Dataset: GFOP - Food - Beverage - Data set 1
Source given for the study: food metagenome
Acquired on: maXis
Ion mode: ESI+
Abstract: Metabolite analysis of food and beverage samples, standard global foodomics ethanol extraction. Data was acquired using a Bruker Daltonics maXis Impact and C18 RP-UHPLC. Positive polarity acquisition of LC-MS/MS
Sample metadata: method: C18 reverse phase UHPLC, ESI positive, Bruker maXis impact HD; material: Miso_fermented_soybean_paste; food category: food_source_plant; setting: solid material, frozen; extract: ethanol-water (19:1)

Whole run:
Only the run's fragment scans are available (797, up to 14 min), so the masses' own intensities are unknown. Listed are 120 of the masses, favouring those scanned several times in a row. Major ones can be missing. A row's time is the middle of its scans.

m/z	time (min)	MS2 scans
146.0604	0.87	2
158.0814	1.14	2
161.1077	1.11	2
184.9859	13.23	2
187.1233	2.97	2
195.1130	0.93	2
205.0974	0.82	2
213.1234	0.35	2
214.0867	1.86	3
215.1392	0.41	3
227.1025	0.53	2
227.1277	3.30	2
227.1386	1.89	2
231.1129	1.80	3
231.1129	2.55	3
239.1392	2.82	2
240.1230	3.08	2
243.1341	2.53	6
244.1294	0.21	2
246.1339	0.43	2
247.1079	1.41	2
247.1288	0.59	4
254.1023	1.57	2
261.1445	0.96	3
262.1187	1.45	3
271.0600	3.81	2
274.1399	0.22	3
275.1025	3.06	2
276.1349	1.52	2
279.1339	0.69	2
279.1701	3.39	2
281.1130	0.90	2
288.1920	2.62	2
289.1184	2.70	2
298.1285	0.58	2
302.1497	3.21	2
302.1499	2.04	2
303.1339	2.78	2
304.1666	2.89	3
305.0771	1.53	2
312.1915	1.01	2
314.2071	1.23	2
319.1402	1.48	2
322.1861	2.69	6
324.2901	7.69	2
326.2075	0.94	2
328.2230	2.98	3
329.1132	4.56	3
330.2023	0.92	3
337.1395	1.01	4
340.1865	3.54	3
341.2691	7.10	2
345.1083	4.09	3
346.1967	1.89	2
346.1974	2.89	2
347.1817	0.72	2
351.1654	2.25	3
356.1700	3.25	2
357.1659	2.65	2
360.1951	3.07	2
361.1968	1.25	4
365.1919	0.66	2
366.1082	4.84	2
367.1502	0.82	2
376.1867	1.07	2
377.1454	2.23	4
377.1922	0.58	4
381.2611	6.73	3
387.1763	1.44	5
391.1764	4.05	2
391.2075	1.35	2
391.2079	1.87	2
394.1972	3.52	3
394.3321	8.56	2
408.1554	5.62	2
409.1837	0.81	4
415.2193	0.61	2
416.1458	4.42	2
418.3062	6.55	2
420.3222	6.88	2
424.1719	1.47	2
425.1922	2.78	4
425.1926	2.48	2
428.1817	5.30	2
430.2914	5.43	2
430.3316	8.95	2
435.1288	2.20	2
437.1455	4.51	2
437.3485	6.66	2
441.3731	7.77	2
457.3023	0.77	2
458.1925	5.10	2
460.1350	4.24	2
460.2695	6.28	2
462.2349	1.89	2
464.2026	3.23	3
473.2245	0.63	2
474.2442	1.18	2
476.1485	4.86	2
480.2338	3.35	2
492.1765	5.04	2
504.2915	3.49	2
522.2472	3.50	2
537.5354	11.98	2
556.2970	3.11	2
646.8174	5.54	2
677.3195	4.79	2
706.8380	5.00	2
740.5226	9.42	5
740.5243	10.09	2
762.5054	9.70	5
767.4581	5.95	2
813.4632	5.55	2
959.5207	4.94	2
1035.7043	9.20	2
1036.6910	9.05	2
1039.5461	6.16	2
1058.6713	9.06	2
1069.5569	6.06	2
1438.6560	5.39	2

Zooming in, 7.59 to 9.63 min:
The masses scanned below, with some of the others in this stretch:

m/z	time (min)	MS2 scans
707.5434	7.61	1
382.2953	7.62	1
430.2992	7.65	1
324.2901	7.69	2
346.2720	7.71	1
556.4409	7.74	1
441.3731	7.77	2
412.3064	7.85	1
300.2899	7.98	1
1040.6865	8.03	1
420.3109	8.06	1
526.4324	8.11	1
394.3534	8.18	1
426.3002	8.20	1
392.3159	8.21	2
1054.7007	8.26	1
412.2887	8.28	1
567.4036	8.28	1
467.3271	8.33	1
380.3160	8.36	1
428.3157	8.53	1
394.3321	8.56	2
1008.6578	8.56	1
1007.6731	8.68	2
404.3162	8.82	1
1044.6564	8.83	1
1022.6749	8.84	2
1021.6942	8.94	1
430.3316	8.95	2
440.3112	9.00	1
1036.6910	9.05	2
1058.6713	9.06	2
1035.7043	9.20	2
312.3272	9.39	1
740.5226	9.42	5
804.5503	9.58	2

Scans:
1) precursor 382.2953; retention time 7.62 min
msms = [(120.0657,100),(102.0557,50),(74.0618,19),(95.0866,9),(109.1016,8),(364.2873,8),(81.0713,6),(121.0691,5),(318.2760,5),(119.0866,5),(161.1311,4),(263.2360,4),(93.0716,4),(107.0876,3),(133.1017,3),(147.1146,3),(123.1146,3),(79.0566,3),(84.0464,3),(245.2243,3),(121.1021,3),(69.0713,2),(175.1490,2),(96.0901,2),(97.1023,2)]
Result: Composition C22H40NO4+; not identified further.
Assigned peaks:
  120.0657 C4H10NO3+
  119.0866 C9H11+
  109.1016 C8H13+
  102.0557 C4H8NO2+
  95.0866 C7H11+

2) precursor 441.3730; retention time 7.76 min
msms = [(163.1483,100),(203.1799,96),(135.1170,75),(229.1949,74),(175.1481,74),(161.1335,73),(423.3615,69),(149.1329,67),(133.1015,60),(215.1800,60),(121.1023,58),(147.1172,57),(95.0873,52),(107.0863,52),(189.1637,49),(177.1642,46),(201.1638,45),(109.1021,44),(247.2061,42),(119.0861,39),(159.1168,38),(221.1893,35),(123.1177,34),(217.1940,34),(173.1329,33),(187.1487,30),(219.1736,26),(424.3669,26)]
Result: Putatively Soyaspongenol C (C30H48O2, [M+H]+): CC1(C)C=CC2(C)CCC3(C)C(=CCC4C5(C)CCC(O)C(C)(CO)C5CCC43C)C2C1. Compound class: Lipids and lipid-like molecules > Prenol lipids.
Assigned peaks:
  247.2061 C17H27O+
  229.1949 C17H25+
  215.1800 C16H23+
  203.1799 C15H23+
  201.1638 C15H21+
  189.1637 C14H21+
  187.1487 C14H19+
  177.1642 C13H21+
  175.1481 C13H19+
  173.1329 C13H17+
  163.1483 C12H19+
  161.1335 C12H17+
  159.1168 C12H15+
  149.1329 C11H17+
  147.1172 C11H15+
  135.1170 C10H15+
  133.1015 C10H13+
  123.1177 C9H15+
  121.1023 C9H13+
  119.0861 C9H11+
  109.1021 C8H13+
  107.0863 C8H11+

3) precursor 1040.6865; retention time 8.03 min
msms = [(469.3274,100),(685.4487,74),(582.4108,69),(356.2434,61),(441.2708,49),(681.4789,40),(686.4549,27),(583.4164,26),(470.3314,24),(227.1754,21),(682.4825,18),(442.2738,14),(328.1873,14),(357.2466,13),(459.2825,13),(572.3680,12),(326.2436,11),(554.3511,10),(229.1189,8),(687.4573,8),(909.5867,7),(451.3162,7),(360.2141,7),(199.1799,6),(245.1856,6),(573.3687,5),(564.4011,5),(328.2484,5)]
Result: The ion is best explained as C52H94N7O14+.
Assigned peaks:
  685.4487 C32H65N2O13+
  356.2434 C19H34NO5+
  328.2484 C18H34NO4+
  328.1873 C15H26N3O5+
  229.1189 C10H17N2O4+
  227.1754 C12H23N2O2+

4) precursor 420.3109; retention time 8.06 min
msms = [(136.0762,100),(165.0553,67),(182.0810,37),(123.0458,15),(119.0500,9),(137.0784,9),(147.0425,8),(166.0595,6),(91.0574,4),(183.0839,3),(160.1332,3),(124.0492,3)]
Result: C25H41NO4, seen as [M+H]+. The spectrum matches Tyr-C16:0, CCCCCCCCCCCCCCCC(=O)NC(Cc1ccc(O)cc1)C(=O)O (MSI level 2). Chain, branch and double-bond positions are not determined. Class: Organic acids and derivatives > Carboxylic acids and derivatives.
Assigned peaks:
  182.0810 C9H12NO3+
  165.0553 C9H9O3+
  136.0762 C8H10NO+
  119.0500 C8H7O+

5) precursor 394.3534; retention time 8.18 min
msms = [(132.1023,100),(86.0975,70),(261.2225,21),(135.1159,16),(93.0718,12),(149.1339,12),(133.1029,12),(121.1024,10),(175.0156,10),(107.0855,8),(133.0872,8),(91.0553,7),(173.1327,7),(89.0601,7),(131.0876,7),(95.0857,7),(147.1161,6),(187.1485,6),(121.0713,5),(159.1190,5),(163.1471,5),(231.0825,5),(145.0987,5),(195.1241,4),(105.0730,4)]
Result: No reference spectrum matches. Formula: undetermined. Fragments with one fitting formula: 173.1327 C13H17+, 132.1023 C6H14NO2+, 107.0855 C8H11+, 95.0857 C7H11+, 89.0601 C4H9O2+.

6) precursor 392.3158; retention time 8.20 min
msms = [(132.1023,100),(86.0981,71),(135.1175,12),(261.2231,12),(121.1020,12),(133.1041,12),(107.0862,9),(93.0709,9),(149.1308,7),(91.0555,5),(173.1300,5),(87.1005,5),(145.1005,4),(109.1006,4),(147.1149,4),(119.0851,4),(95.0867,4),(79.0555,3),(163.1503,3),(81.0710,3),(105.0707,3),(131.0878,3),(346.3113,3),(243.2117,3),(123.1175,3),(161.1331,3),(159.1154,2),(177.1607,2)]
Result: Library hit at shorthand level: FA 18:3 amide of leucine | C24H41NO3 | [M+H]+. The chain is known only by its carbons and double bonds. Compound class: N-acyl amide.
Assigned peaks:
  346.3113 C23H40NO+ (loss of CH2O2)
  261.2231 C18H29O+
  243.2117 C18H27+
  161.1331 C12H17+
  135.1175 C10H15+
  132.1023 C6H14NO2+
  121.1020 C9H13+
  119.0851 C9H11+
  109.1006 C8H13+
  107.0862 C8H11+
  105.0707 C8H9+
  95.0867 C7H11+
  93.0709 C7H9+
  91.0555 C7H7+
  81.0710 C6H9+

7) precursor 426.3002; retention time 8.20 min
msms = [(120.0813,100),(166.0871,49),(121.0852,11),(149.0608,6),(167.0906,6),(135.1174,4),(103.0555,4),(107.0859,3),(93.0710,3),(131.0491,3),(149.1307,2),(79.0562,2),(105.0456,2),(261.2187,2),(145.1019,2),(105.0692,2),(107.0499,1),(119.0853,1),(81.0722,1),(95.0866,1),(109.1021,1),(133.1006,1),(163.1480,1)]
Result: C27H40NO3+; most likely C27H39NO3 as [M+H]+. No structure assigned. Class: Carboxylic acids and derivatives.
Assigned peaks:
  166.0871 C9H12NO2+
  149.0608 C9H9O2+
  135.1174 C10H15+
  120.0813 C8H10N+
  103.0555 C8H7+

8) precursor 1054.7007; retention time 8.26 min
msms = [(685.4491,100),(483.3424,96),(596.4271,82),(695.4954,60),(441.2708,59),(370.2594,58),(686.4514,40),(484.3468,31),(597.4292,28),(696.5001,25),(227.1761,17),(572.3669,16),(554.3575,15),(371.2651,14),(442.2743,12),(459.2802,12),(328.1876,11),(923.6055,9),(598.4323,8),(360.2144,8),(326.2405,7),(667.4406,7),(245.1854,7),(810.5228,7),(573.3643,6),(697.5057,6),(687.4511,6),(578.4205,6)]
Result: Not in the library, but it fragments like Surfactin C (CC(C)CCCCCCCCCC1CC(=O)NC(CCC(=O)O)C(=O)NC(CC(C)C)C(=O)NC(CC(C)C)C(=O)NC(C(C)C)C(=O)NC(CC(=O)O)C(=O)NC(CC(C)C)C(=O)NC(CC(C)C)C(=O)O1) offset by +18.0106 = +H2O. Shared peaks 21, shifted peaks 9. That gives C53H96N7O14+. The link is tentative.
Assigned peaks:
  370.2594 C20H36NO5+
  326.2405 C12H32N5O5+

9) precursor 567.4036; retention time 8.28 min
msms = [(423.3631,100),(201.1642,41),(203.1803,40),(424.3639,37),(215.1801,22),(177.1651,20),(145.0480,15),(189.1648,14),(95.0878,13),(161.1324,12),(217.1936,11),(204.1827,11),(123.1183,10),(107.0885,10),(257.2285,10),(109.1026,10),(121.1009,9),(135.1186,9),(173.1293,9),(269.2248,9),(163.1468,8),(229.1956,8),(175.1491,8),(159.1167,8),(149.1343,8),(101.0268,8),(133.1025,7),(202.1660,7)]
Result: Best ion formula, uncertain: C36H55O5+.
Assigned peaks:
  423.3631 C30H47O+
  229.1956 C17H25+
  215.1801 C16H23+
  203.1803 C15H23+
  201.1642 C15H21+
  189.1648 C14H21+
  177.1651 C13H21+
  175.1491 C13H19+
  161.1324 C12H17+
  159.1167 C12H15+
  133.1025 C10H13+
  121.1009 C9H13+
Chance of each structure for C36H56O6 [M+H-H2O]+:
  CC1=C(O)C(=O)CC(OC2CC(C)(C)CC3C4=CCC5C6(C)CCC(O)C(C)(CO)C6CCC5(C)C4(C)CCC23C)O1, p=0.14
  other, p=0.86

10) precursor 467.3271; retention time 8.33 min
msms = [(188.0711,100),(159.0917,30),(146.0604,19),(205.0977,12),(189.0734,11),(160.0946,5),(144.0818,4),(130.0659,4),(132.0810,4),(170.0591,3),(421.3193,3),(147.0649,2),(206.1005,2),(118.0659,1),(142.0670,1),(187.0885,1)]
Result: [M+H]+ of FA 18:2 amide of tryptophan, C29H42N2O3; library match, given at the level the spectrum supports. The chain is known only by its carbons and double bonds.
Assigned peaks:
  205.0977 C11H13N2O2+
  188.0711 C11H10NO2+
  159.0917 C10H11N2+
  146.0604 C9H8NO+
  144.0818 C10H10N+
  132.0810 C9H10N+
  130.0659 C9H8N+
  118.0659 C8H8N+

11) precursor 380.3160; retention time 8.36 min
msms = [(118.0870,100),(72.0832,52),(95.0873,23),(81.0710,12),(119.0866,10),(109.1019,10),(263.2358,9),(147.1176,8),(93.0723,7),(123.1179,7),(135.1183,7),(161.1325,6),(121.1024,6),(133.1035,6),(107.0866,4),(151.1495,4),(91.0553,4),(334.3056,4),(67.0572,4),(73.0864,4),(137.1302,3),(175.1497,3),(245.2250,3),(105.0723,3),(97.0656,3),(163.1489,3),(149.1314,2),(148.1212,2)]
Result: Best ion formula, uncertain: C23H42NO3+. This scan alone may not settle the call.
Assigned peaks:
  161.1325 C12H17+
  151.1495 C11H19+
  147.1176 C11H15+
  123.1179 C9H15+
  121.1024 C9H13+
  119.0866 C9H11+
  118.0870 C5H12NO2+
  109.1019 C8H13+
  107.0866 C8H11+
  81.0710 C6H9+

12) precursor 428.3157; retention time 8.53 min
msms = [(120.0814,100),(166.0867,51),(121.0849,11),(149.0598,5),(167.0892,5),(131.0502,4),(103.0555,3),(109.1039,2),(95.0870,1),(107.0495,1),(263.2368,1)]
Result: Lipid FA 18:2 amide of phenylalanine (C27H41NO3, [M+H]+), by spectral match. Compound class: N-acyl amide.
Assigned peaks:
  263.2368 C18H31O+
  166.0867 C9H12NO2+
  149.0598 C9H9O2+
  131.0502 C9H7O+
  120.0814 C8H10N+
  107.0495 C7H7O+
  103.0555 C8H7+

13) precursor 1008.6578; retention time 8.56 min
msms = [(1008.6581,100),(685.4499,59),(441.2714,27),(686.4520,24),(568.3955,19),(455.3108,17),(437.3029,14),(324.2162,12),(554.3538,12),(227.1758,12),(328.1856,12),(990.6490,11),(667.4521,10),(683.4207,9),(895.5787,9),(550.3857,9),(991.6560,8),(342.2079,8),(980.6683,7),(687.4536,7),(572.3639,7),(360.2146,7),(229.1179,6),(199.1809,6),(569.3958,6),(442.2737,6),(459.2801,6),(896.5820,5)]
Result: [M+H]+ of C51H89N7O13; probably Surfactin A, CC(C)CCCCCCCC1CC(=O)NC(CCC(=O)O)C(=O)NC(CC(C)C)C(=O)NC(CC(C)C)C(=O)NC(C(C)C)C(=O)NC(CC(=O)O)C(=O)NC(CC(C)C)C(=O)NC(CC(C)C)C(=O)O1 or a near isomer. Class: Peptidomimetics.
Assigned peaks:
  1008.6581 precursor
  991.6560 C51H89N7O12+•
  990.6490 C51H88N7O12+ (loss of H2O)
  980.6683 C50H90N7O12+ (loss of CO)
  683.4207 C29H59N6O12+
  667.4521 C31H63N4O11+
  569.3958 C34H53N2O5+
  342.2079 C21H28NO3+
  324.2162 C14H26N7O2+
  229.1179 C8H15N5O3+•
  227.1758 C12H23N2O2+
  199.1809 C11H23N2O+
Chance of each structure for C51H89N7O13 [M+H]+:
  Surfactin A, CC(C)CCCCCCCC1CC(=O)NC(CCC(=O)O)C(=O)NC(CC(C)C)C(=O)NC(CC(C)C)C(=O)NC(C(C)C)C(=O)NC(CC(=O)O)C(=O)NC(CC(C)C)C(=O)NC(CC(C)C)C(=O)O1, p=0.13
  CCC(C)CCCCCCC1CC(=O)NC(CCC(=O)O)C(=O)NC(CC(C)C)C(=O)NC(CC(C)C)C(=O)NC(C(C)C)C(=O)NC(CC(=O)O)C(=O)NC(CC(C)C)C(=O)NC(CC(C)C)C(=O)O1, p=0.07
  CCC(C)C1NC(=O)C(CC(C)C)NC(=O)C(CC(=O)O)NC(=O)C(C(C)C)NC(=O)C(CC(C)C)NC(=O)C(CC(C)C)NC(=O)C(CCC(=O)O)NC(=O)CC(CCCCCCCC(C)C)OC1=O, p=0.05
  other, p=0.75

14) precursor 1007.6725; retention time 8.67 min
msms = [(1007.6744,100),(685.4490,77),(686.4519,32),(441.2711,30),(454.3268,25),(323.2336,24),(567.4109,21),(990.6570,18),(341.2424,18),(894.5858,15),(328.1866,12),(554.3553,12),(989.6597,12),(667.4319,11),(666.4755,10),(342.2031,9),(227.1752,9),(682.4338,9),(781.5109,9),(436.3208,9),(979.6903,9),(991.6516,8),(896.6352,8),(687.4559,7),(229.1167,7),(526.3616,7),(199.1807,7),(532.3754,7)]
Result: C51H91N8O12+; most likely C51H90N8O12 as [M+H]+. No structure assigned.
Assigned peaks:
  1007.6744 precursor
  896.6352 C47H86N5O11+
  682.4338 C40H60NO8+
  342.2031 C16H28N3O5+
  341.2424 C14H29N8O2+
  323.2336 C18H31N2O3+
  199.1807 C11H23N2O+

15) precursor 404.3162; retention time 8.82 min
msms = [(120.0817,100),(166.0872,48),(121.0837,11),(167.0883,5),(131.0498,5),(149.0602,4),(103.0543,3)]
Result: Neutral formula C25H41NO3 ([M+H]+); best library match Phe-C16:0, SMILES CCCCCCCCCCCCCCCC(=O)NC(Cc1ccccc1)C(=O)O. The spectrum does not separate it from FA 16:0 amide of phenylalanine.
Assigned peaks:
  166.0872 C9H12NO2+
  149.0602 C9H9O2+
  131.0498 C9H7O+
  120.0817 C8H10N+
  103.0543 C8H7+

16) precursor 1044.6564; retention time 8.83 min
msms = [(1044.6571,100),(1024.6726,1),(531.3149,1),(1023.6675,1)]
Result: Composition C52H91N7NaO13+; not identified further. This ion alone may not settle the call.

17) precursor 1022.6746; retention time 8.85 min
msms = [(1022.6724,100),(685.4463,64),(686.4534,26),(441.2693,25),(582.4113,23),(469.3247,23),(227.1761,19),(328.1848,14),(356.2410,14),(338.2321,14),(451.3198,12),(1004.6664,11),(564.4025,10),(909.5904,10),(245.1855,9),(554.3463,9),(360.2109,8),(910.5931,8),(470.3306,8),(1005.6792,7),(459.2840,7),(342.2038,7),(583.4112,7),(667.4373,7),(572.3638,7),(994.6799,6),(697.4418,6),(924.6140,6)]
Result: Level 3: C52H91N7O13 | [M+H]+ | Surfactin B or isomer | CC(C)CCCCCCCCC1CC(=O)NC(CCC(=O)O)C(=O)NC(CC(C)C)C(=O)NC(CC(C)C)C(=O)NC(C(C)C)C(=O)NC(CC(=O)O)C(=O)NC(CC(C)C)C(=O)NC(CC(C)C)C(=O)O1 Branching and double-bond position are not determined by this spectrum.
Assigned peaks:
  1022.6724 precursor
  1004.6664 C52H90N7O12+ (loss of H2O)
  994.6799 C51H92N7O12+ (loss of CO)
  909.5904 C46H81N6O12+
  685.4463 C39H61N2O8+
  667.4373 C32H63N2O12+
  360.2109 C11H30N5O8+
  227.1761 C12H23N2O2+

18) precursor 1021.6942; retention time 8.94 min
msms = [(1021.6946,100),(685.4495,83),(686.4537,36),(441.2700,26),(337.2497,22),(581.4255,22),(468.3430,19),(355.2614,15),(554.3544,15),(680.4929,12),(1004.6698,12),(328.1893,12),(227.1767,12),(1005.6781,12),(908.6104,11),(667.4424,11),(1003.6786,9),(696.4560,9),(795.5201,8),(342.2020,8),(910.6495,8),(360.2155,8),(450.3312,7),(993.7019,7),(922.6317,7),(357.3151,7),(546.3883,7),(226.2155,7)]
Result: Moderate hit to Lichenysin C14, CCCCCCCCCCCCCC1CC(=O)NC(CCC(N)=O)C(=O)NC(CC(C)C)C(=O)NC(CC(C)C)C(=O)NC(CC)C(=O)NC(CC(=O)O)C(=O)NC(CCC)C(=O)NC(C(C)CC)C(=O)O1; C52H92N8O12 as [M+H]+. The formula is firmer than the structure. Branching and double-bond position are not determined by this spectrum.
Assigned peaks:
  1021.6946 precursor
  1004.6698 C52H90N7O12+ (loss of NH3)
  795.5201 C35H71N8O12+
  696.4560 C35H62N5O9+
  450.3312 C20H44N5O6+
  441.2700 C20H41O10+
  337.2497 C19H33N2O3+
  328.1893 C16H22N7O+
  227.1767 C12H23N2O2+

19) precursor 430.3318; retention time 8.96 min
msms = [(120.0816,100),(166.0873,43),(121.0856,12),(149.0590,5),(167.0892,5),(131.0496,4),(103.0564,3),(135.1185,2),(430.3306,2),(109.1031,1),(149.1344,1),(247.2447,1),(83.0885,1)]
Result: C27H44NO3+; most likely C27H43NO3 as [M+H]+. No structure assigned. Class: Carboxylic acids and derivatives.
Assigned peaks:
  430.3306 precursor
  166.0873 C9H12NO2+
  131.0496 C9H7O+
  120.0816 C8H10N+

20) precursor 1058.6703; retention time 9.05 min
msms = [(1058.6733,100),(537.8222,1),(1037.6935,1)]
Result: Composition C53H93N7NaO13+; not identified further. This ion alone may not settle the call.

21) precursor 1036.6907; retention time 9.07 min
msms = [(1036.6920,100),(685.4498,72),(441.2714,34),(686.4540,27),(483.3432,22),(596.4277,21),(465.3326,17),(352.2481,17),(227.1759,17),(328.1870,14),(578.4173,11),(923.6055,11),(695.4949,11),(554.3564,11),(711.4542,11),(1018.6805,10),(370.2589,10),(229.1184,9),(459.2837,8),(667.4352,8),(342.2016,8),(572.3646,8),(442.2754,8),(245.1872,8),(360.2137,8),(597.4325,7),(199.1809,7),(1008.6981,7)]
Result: C53H94N7O13+; most likely C53H93N7O13 as [M+H]+. No structure assigned. This scan alone may not settle the call.
Assigned peaks:
  1036.6920 precursor
  1018.6805 C53H92N7O12+ (loss of H2O)
  1008.6981 C52H94N7O12+ (loss of CO)
  667.4352 C39H59N2O7+
  596.4277 C32H58N3O7+
  459.2837 C21H39N4O7+
  360.2137 C16H30N3O6+
  328.1870 C15H26N3O5+
  245.1872 C12H25N2O3+
  229.1184 C10H17N2O4+
  227.1759 C12H23N2O2+
  199.1809 C11H23N2O+
Chance of each structure for C53H93N7O13 [M+H]+:
  Surfactin C, CC(C)CCCCCCCCCC1CC(O)=NC(CCC(=O)O)C(O)=NC(CC(C)C)C(O)=NC(CC(C)C)C(O)=NC(C(C)C)C(O)=NC(CC(=O)O)C(O)=NC(CC(C)C)C(O)=NC(CC(C)C)C(=O)O1, p=0.10
  CCCCCCCCCCCCC1CC(=O)NC(CCC(=O)O)C(=O)NC(CC(C)C)C(=O)NC(CC(C)C)C(=O)NC(C(C)C)C(=O)NC(CC(=O)O)C(=O)NC(CC(C)C)C(=O)NC(CC(C)C)C(=O)O1, p=0.10
  CCC(C)CCCCCCCCC1CC(O)=NC(CCC(=O)O)C(O)=NC(CC(C)C)C(O)=NC(CC(C)C)C(O)=NC(C(C)C)C(O)=NC(CC(=O)O)C(O)=NC(CC(C)C)C(O)=NC(CC(C)C)C(=O)O1, p=0.06
  CC(C)CCCCCCCCCCC1OC(=O)C(CC(C)C)NC(=O)C(CC(C)C)NC(=O)C(CC(=O)O)NC(=O)C(C(C)C)NC(=O)C(CC(C)C)NC(=O)C(CC(C)C)NC(=O)C(CCC(=O)O)NC1=O, p=0.03
  other, p=0.71

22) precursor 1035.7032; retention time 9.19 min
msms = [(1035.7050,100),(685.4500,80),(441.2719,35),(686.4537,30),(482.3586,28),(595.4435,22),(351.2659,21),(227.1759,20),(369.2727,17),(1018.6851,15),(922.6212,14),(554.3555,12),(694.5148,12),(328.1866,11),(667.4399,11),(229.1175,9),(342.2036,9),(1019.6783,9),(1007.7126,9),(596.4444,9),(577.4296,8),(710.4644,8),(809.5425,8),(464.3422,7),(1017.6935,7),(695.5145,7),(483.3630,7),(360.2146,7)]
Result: [M+H]+ of C53H94N8O12; a weak lead is Halobacillin, CCCCCCCCCCCCC1CC(=O)NC(CCC(N)=O)C(=O)NC(CC(C)C)C(=O)NC(CC(C)C)C(=O)NC(C(C)C)C(=O)NC(CC(=O)O)C(=O)NC(CC(C)C)C(=O)NC(C(C)CC)C(=O)O1 or something close to it. Class: Peptidomimetics.
Assigned peaks:
  1035.7050 precursor
  1019.6783 C52H91N8O12+ (loss of CH4)
  1018.6851 C53H92N7O12+ (loss of NH3)
  1007.7126 C52H95N8O11+ (loss of CO)
  710.4644 C42H64NO8+
  695.5145 C41H67N4O5+
  577.4296 C27H57N6O7+
  351.2659 C20H35N2O3+
  229.1175 C8H15N5O3+•
  227.1759 C12H23N2O2+

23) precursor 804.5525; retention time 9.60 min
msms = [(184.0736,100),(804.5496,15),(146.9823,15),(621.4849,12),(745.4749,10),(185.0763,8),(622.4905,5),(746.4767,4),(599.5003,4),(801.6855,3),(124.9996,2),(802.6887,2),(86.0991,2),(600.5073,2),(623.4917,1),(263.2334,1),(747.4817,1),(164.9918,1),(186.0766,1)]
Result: [M+H]+ of PC 38:7, C46H78NO8P.
Assigned peaks:
  804.5496 precursor
  621.4849 C34H70O7P+
  184.0736 C5H15NO4P+

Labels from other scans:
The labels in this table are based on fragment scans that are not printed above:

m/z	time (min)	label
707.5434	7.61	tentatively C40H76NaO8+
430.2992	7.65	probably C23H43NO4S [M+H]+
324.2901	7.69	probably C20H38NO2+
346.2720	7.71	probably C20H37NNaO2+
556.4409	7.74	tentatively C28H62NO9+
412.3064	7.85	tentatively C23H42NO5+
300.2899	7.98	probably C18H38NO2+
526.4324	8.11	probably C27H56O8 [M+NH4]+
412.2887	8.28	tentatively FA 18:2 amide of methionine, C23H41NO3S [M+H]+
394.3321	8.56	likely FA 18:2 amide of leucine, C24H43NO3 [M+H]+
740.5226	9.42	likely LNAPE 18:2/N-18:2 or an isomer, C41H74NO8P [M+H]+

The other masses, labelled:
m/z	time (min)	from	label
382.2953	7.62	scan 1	C22H40NO4+
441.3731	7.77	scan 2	putatively Soyaspongenol C, C30H48O2 [M+H]+
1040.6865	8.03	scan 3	C52H94N7O14+
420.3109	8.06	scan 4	putatively Tyr-C16:0 or an isomer, C25H41NO4 [M+H]+
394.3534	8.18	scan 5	unassigned
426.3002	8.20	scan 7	probably C27H39NO3 [M+H]+
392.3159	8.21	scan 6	putatively FA 18:3 amide of leucine, C24H41NO3 [M+H]+
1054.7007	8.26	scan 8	C53H96N7O14+
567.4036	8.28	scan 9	tentatively C36H55O5+
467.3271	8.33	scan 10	putatively FA 18:2 amide of tryptophan, C29H42N2O3 [M+H]+
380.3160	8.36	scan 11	tentatively C23H42NO3+
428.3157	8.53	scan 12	putatively FA 18:2 amide of phenylalanine, C27H41NO3 [M+H]+
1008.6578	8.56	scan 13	likely Surfactin A or an isomer, C51H89N7O13 [M+H]+
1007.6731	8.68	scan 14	probably C51H90N8O12 [M+H]+
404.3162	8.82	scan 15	putatively Phe-C16:0 or an isomer, C25H41NO3 [M+H]+
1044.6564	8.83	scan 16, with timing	probably [M+Na]+ of the molecule that gives 1022.6749 (tentatively Surfactin B or an isomer)
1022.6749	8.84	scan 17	tentatively Surfactin B or an isomer, C52H91N7O13 [M+H]+
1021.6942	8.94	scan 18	tentatively Lichenysin C14 or an isomer, C52H92N8O12 [M+H]+
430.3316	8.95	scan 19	probably C27H43NO3 [M+H]+
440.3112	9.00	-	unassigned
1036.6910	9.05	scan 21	probably C53H93N7O13 [M+H]+
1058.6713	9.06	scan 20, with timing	probably [M+Na]+ of the molecule that gives 1036.6910 (C53H93N7O13)
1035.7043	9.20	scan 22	tentatively Halobacillin or an isomer, C53H94N8O12 [M+H]+
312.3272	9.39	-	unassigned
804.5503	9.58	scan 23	PC 38:7, C46H78NO8P [M+H]+

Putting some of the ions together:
- At 8.84 min, 2 masses probably come from one molecule, tentatively Surfactin B or an isomer (C52H91N7O13): 1022.6749 [M+H]+ and 1044.6564 [M+Na]+.
- At 9.05 min, 2 masses probably come from one molecule, C53H93N7O13: 1036.6910 [M+H]+ and 1058.6713 [M+Na]+.